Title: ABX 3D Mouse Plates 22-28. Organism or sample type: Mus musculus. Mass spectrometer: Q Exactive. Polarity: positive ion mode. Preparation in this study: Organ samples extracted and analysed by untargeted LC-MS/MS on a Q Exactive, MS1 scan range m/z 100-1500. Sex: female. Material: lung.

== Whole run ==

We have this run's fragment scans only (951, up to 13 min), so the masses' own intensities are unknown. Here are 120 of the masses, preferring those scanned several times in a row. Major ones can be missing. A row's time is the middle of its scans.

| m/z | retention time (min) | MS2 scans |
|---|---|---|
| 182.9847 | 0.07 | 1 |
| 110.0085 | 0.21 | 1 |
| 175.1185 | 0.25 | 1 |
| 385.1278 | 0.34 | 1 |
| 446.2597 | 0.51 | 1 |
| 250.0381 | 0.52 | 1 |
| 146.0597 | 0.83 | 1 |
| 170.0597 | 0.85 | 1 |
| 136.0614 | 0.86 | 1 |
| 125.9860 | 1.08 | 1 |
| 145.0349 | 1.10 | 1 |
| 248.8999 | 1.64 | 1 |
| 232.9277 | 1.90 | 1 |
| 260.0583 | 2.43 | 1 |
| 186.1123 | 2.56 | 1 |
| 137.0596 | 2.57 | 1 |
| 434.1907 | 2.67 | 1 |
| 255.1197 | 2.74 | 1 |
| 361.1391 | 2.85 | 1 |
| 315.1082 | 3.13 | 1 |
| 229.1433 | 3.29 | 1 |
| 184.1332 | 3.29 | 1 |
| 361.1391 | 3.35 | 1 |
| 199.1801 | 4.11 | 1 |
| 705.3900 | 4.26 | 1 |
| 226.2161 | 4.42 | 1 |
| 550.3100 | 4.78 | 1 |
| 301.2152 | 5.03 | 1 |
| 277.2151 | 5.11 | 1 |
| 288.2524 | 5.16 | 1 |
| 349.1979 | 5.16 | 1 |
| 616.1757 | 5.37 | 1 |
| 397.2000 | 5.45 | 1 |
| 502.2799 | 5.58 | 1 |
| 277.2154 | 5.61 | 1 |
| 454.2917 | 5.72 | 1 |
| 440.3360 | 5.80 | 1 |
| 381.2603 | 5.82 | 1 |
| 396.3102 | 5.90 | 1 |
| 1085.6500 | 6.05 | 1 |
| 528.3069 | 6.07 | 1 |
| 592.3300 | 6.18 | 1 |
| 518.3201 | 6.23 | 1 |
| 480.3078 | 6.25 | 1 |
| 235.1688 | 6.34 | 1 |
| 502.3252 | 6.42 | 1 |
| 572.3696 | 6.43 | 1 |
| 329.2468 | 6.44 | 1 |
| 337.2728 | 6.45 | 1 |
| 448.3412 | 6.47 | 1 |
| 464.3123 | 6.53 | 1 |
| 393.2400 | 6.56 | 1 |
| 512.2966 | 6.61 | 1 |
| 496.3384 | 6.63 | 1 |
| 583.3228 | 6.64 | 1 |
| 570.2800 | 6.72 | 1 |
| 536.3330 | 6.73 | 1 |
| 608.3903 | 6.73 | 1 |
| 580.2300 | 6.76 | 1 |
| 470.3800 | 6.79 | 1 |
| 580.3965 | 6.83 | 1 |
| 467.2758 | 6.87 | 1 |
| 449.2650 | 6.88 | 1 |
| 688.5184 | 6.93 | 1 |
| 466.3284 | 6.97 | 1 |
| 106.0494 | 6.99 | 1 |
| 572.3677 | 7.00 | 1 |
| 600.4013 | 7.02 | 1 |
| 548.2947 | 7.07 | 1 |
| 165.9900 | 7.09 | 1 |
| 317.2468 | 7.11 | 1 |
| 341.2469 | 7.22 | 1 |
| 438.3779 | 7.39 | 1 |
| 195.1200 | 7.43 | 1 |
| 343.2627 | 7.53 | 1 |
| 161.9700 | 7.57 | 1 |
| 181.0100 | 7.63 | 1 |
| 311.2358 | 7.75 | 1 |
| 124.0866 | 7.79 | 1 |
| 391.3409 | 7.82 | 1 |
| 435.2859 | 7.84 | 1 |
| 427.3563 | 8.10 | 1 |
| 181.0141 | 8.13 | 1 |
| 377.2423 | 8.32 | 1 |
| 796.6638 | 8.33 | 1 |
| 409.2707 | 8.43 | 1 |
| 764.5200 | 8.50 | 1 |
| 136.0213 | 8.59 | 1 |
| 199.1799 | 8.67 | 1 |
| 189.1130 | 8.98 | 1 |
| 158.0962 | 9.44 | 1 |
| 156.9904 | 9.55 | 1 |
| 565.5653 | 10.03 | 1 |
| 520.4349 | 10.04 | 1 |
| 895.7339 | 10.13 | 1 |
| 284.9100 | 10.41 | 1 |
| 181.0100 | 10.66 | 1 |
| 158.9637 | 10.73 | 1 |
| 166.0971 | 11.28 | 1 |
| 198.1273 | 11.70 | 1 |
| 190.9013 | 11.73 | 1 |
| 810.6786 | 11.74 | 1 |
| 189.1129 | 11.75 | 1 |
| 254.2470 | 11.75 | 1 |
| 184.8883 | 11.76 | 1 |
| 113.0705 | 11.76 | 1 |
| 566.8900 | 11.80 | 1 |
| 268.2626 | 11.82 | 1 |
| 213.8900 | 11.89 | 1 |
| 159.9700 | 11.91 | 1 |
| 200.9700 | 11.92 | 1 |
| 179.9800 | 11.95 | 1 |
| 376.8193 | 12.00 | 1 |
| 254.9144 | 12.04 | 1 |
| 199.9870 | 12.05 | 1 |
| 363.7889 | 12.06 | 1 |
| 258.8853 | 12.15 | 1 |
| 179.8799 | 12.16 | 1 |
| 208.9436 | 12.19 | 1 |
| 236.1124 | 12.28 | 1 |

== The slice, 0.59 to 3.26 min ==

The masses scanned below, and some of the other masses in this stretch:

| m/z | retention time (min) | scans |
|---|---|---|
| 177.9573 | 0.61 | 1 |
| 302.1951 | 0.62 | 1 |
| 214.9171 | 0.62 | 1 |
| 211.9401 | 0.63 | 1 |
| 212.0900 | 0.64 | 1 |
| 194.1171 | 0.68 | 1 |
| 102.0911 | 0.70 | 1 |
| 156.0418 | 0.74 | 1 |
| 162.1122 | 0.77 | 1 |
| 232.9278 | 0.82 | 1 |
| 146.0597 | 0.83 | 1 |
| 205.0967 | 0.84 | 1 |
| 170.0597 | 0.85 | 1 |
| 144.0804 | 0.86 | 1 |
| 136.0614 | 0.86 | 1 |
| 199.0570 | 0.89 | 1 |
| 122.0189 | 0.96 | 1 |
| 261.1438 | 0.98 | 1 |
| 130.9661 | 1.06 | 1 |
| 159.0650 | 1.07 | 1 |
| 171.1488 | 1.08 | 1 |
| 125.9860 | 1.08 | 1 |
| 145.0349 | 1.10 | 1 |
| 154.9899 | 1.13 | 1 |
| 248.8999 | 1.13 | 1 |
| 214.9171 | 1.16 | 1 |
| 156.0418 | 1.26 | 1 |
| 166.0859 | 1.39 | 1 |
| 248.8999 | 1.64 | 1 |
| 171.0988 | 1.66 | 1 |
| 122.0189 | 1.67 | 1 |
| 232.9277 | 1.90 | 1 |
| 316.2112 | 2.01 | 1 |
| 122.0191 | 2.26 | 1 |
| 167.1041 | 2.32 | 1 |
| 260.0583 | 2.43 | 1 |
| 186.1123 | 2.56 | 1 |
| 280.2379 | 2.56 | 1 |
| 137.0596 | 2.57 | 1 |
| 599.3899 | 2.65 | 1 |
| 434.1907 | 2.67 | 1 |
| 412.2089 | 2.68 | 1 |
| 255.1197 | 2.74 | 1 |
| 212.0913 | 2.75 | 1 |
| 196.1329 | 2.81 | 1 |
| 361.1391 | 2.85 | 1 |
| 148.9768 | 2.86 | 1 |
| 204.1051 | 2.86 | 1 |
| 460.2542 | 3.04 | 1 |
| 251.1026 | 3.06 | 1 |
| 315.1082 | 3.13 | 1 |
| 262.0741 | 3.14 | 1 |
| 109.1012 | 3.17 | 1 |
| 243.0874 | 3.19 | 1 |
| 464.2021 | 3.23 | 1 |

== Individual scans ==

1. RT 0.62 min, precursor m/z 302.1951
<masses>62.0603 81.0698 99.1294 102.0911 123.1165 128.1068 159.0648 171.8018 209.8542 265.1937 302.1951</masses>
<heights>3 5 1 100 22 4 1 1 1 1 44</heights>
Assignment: Assigned ions: 128.1068 C7H14NO+, 123.1165 C9H15+, 102.0911 C5H12NO+, 81.0698 C6H9+. [M+H]+ of C15H27NO5; best candidate, uncertain: CC1(C)CC(OC(=O)CCC(=O)O)CC(C)(C)N1CCO. Estimated probability 0.65.
Candidates for C15H27NO5 [M+H]+, with the chance of each: 65% CC1(C)CC(OC(=O)CCC(=O)O)CC(C)(C)N1CCO | 5% CC1(C)CC(O)CC(C)(C)N1CCOC(=O)CCC(=O)O | 4% CCON1C(C)(C)CC(OC(=O)CCC(=O)O)CC1(C)C | 3% CC(O)N1C(C)(C)CC(OC(=O)CCC(=O)O)CC1(C)C | 23% something else

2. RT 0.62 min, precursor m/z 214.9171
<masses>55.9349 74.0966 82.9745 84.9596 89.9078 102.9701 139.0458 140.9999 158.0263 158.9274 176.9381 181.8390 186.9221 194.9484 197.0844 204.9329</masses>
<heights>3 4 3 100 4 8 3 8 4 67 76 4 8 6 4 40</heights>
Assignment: Likely inorganic or metal-containing ion. Estimated probability 0.80.

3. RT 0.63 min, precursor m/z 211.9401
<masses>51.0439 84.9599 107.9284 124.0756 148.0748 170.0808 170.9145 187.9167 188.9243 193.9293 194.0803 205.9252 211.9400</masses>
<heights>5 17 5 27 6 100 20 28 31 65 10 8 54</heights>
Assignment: Likely inorganic or metal-containing ion. Estimated probability 0.80.

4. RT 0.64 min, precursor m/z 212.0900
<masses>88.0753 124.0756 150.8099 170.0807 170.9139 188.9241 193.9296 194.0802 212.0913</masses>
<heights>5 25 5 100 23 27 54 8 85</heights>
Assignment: Neutral losses: C2H2O to 170.0807. C10H14NO4+; most likely C10H13NO4 as [M+H]+. No structure assigned. Estimated probability 0.74.

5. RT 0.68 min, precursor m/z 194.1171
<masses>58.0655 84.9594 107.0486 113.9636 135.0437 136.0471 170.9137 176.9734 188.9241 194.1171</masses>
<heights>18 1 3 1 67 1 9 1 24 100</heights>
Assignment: Neutral losses: C3H9N to 135.0437. Tentatively (4-carboxyphenyl)methyl-trimethylazanium, C[N+](C)(C)Cc1ccc(C(=O)O)cc1 or a related isomer (C11H16NO2, [M]+). Estimated probability 0.52. Likely class: Benzene and substituted derivatives.
Candidates for C11H16NO2 [M]+, with the chance of each: 39% (4-carboxyphenyl)methyl-trimethylazanium, C[N+](C)(C)Cc1ccc(C(=O)O)cc1 | 3% (3-carboxyphenyl)methyl-trimethylazanium, C[N+](C)(C)Cc1cccc(C(=O)O)c1 | 58% something else

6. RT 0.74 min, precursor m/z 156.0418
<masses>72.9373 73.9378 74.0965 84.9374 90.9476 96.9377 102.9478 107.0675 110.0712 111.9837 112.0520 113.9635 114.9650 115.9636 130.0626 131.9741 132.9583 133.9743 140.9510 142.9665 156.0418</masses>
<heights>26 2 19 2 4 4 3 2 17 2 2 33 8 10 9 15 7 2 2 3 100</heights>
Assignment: Likely inorganic or metal-containing ion. This scan alone may not settle the call. Estimated probability 0.78.

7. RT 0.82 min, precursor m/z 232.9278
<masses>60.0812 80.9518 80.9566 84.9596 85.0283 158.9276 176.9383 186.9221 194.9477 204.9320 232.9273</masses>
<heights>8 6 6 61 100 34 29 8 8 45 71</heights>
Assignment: Likely inorganic or metal-containing ion. Estimated probability 0.80.

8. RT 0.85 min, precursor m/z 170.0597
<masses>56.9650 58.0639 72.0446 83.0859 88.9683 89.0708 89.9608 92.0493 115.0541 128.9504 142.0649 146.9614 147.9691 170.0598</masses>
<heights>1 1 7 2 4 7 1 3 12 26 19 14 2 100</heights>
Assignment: Neutral losses: CO to 142.0649. Peaks explained: 142.0649 C10H8N+, 115.0541 C9H7+. [M+H-H2O]+ of C11H9NO2; best candidate, uncertain: Indoleacrylic acid, O=C(O)C=Cc1c[nH]c2ccccc12.

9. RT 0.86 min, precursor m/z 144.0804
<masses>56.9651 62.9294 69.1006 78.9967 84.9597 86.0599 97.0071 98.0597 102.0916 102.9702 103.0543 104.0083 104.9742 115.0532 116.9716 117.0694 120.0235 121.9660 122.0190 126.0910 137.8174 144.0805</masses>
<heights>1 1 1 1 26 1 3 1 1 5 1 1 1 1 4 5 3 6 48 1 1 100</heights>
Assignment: Neutral losses: HCN to 117.0694. Tentative composition C10H10N+. The call may need more than this one scan.

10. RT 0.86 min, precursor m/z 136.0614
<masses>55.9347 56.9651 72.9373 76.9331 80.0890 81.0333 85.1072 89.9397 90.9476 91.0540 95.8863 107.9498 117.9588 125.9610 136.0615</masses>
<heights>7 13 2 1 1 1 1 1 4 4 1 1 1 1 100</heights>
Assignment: Likely inorganic or metal-containing ion. Estimated probability 0.80.

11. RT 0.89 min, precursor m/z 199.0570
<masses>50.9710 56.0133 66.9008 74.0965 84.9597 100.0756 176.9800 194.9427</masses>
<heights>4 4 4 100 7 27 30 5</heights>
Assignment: Unknown.

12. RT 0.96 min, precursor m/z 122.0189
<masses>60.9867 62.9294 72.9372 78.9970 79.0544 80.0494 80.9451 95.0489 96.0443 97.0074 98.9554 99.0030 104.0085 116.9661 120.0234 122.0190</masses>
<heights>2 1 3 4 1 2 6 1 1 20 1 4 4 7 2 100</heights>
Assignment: Neutral losses: H2O to 104.0085.

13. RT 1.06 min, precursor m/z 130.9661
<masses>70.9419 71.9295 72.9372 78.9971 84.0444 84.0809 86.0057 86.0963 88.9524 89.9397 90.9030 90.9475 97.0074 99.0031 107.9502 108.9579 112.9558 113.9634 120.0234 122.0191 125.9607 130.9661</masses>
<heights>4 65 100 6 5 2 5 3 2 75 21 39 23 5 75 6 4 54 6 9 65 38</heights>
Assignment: Reads as iron adduct ion (FeC2H5NO2+). Estimated probability 0.97.

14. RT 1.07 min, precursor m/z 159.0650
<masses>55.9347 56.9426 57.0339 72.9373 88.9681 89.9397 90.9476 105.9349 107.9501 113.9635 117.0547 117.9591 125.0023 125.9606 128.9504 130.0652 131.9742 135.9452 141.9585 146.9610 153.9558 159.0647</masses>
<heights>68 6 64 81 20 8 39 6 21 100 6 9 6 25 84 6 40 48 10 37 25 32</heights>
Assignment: Tentative composition C7H11O4+. This scan alone may not settle the call. Some main peaks are unassigned, so the spectrum may be mixed.

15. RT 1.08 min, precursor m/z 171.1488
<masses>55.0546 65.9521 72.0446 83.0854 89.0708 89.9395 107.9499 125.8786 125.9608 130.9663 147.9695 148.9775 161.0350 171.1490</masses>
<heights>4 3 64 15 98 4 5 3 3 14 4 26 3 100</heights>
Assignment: C9H19N2O+; most likely C9H18N2O as [M+H]+. No structure assigned. Estimated probability 0.88.
Candidates for C9H18N2O [M+H]+, with the chance of each: 49% 3-Cyclohexyl-1,1-dimethylurea, CN(C)C(=O)NC1CCCCC1 | 51% something else

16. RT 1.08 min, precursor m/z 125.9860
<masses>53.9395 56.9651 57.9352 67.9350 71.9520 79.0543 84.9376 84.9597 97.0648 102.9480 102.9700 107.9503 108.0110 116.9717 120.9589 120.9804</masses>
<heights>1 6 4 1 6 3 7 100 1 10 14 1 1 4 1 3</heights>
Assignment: Likely inorganic or metal-containing ion. Estimated probability 0.80.

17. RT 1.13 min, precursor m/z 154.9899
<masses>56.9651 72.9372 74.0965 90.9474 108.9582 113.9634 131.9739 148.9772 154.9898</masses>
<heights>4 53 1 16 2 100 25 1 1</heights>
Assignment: Likely inorganic or metal-containing ion. Estimated probability 0.80.

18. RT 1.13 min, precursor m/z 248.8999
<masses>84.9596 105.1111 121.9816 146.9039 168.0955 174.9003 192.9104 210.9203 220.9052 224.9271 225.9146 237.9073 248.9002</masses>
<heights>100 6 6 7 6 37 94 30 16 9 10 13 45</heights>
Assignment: Likely inorganic or metal-containing ion. Estimated probability 0.80.

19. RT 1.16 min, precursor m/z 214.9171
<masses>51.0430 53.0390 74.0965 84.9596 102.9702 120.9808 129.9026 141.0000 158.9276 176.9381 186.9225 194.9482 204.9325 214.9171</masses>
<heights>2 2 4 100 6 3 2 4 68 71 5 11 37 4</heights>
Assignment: Likely inorganic or metal-containing ion. Estimated probability 0.80.

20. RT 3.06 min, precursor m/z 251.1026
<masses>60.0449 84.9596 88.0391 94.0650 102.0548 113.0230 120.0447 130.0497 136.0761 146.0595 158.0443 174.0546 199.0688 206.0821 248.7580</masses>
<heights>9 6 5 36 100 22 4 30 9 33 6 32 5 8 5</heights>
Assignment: Tentatively methyl 4-(2-aminophenyl)-2-formamido-4-oxobutanoate, COC(=O)C(CC(=O)c1ccccc1N)NC=O or a related isomer (C12H14N2O4, [M+H]+). Estimated probability 0.51. Likely class: Carboxylic acids and derivatives.
Candidates for C12H14N2O4 [M+H]+, with the chance of each: 34% methyl 4-(2-aminophenyl)-2-formamido-4-oxobutanoate, COC(=O)C(CC(=O)c1ccccc1N)NC=O | 66% something else

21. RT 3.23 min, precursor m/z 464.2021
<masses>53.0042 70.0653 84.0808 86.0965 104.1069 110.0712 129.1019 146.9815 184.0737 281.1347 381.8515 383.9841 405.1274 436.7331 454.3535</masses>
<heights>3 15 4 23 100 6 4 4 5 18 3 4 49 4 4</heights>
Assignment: Tentative composition C18H36NNaO9P+. Another ion of the same compound would help confirm this. Estimated probability 0.69.

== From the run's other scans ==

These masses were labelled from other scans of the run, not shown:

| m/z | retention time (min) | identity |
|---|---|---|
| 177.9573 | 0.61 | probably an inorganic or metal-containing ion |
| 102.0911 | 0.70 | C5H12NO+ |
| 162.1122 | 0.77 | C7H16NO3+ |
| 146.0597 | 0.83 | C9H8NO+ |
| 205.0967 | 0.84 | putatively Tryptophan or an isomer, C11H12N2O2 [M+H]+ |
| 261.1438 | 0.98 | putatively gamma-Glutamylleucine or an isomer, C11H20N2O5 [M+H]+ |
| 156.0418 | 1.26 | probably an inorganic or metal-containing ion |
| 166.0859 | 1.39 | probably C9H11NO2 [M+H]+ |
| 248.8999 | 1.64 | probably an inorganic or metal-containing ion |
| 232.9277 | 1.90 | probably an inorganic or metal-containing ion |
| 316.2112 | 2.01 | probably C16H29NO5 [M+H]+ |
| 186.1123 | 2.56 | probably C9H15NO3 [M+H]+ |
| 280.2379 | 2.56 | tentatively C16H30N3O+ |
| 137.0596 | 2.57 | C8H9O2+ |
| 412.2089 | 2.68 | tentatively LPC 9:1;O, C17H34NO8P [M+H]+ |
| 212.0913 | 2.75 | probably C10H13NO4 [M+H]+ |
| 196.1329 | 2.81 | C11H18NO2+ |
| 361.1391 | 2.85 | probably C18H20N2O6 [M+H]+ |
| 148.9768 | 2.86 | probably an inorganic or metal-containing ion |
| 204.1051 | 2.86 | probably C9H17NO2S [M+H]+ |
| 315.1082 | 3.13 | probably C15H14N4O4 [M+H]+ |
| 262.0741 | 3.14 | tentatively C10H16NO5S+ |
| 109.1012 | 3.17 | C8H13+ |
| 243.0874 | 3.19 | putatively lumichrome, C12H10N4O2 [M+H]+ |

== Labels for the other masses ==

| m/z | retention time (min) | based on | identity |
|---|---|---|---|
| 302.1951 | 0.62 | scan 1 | tentatively CC1(C)CC(OC(=O)CCC(=O)O)CC(C)(C)N1CCO, C15H27NO5 [M+H]+, usually a lab contaminant |
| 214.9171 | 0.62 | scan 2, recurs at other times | probably an inorganic or metal-containing ion (perhaps background, or a peak's tail) |
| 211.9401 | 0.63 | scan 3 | probably an inorganic or metal-containing ion |
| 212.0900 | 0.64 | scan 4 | probably C10H13NO4 [M+H]+ |
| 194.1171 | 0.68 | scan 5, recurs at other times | tentatively (4-carboxyphenyl)methyl-trimethylazanium or an isomer, C11H16NO2 [M]+, usually a lab contaminant (perhaps background, or a peak's tail) |
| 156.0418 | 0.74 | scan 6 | probably an inorganic or metal-containing ion |
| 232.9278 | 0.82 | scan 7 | probably an inorganic or metal-containing ion |
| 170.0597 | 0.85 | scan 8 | tentatively Indoleacrylic acid, C11H9NO2 [M+H-H2O]+ |
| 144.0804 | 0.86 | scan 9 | tentatively C10H10N+ |
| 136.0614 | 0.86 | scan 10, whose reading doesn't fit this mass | unknown |
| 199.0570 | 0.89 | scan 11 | unknown |
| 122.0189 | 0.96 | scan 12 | unknown |
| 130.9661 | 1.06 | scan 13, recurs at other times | probably an iron adduct ion (perhaps background, or a peak's tail) |
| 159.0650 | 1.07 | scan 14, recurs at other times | tentatively C7H11O4+ (the spectrum may be mixed) (perhaps background, or a peak's tail) |
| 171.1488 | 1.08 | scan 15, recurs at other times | probably C9H18N2O [M+H]+ (perhaps background, or a peak's tail) |
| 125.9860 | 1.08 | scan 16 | probably an inorganic or metal-containing ion |
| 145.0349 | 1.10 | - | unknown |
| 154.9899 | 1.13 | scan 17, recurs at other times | probably an inorganic or metal-containing ion (perhaps background, or a peak's tail) |
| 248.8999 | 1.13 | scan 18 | probably an inorganic or metal-containing ion |
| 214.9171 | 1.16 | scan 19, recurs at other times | probably an inorganic or metal-containing ion (perhaps background, or a peak's tail) |
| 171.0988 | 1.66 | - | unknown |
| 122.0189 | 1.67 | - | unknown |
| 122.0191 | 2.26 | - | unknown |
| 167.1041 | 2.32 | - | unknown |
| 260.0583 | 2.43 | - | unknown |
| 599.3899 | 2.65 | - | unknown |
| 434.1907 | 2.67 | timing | probably [M+Na]+ of the molecule that gives 412.2089 (tentatively LPC 9:1;O) |
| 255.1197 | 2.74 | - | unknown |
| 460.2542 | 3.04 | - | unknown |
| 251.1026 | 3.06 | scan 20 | tentatively methyl 4-(2-aminophenyl)-2-formamido-4-oxobutanoate or an isomer, C12H14N2O4 [M+H]+ |
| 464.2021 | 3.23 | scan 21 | tentatively C18H36NNaO9P+ |

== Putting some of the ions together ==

- At 2.68 min, 2 masses probably come from one molecule, tentatively LPC 9:1;O (C17H34NO8P): 412.2089 [M+H]+ and 434.1907 [M+Na]+.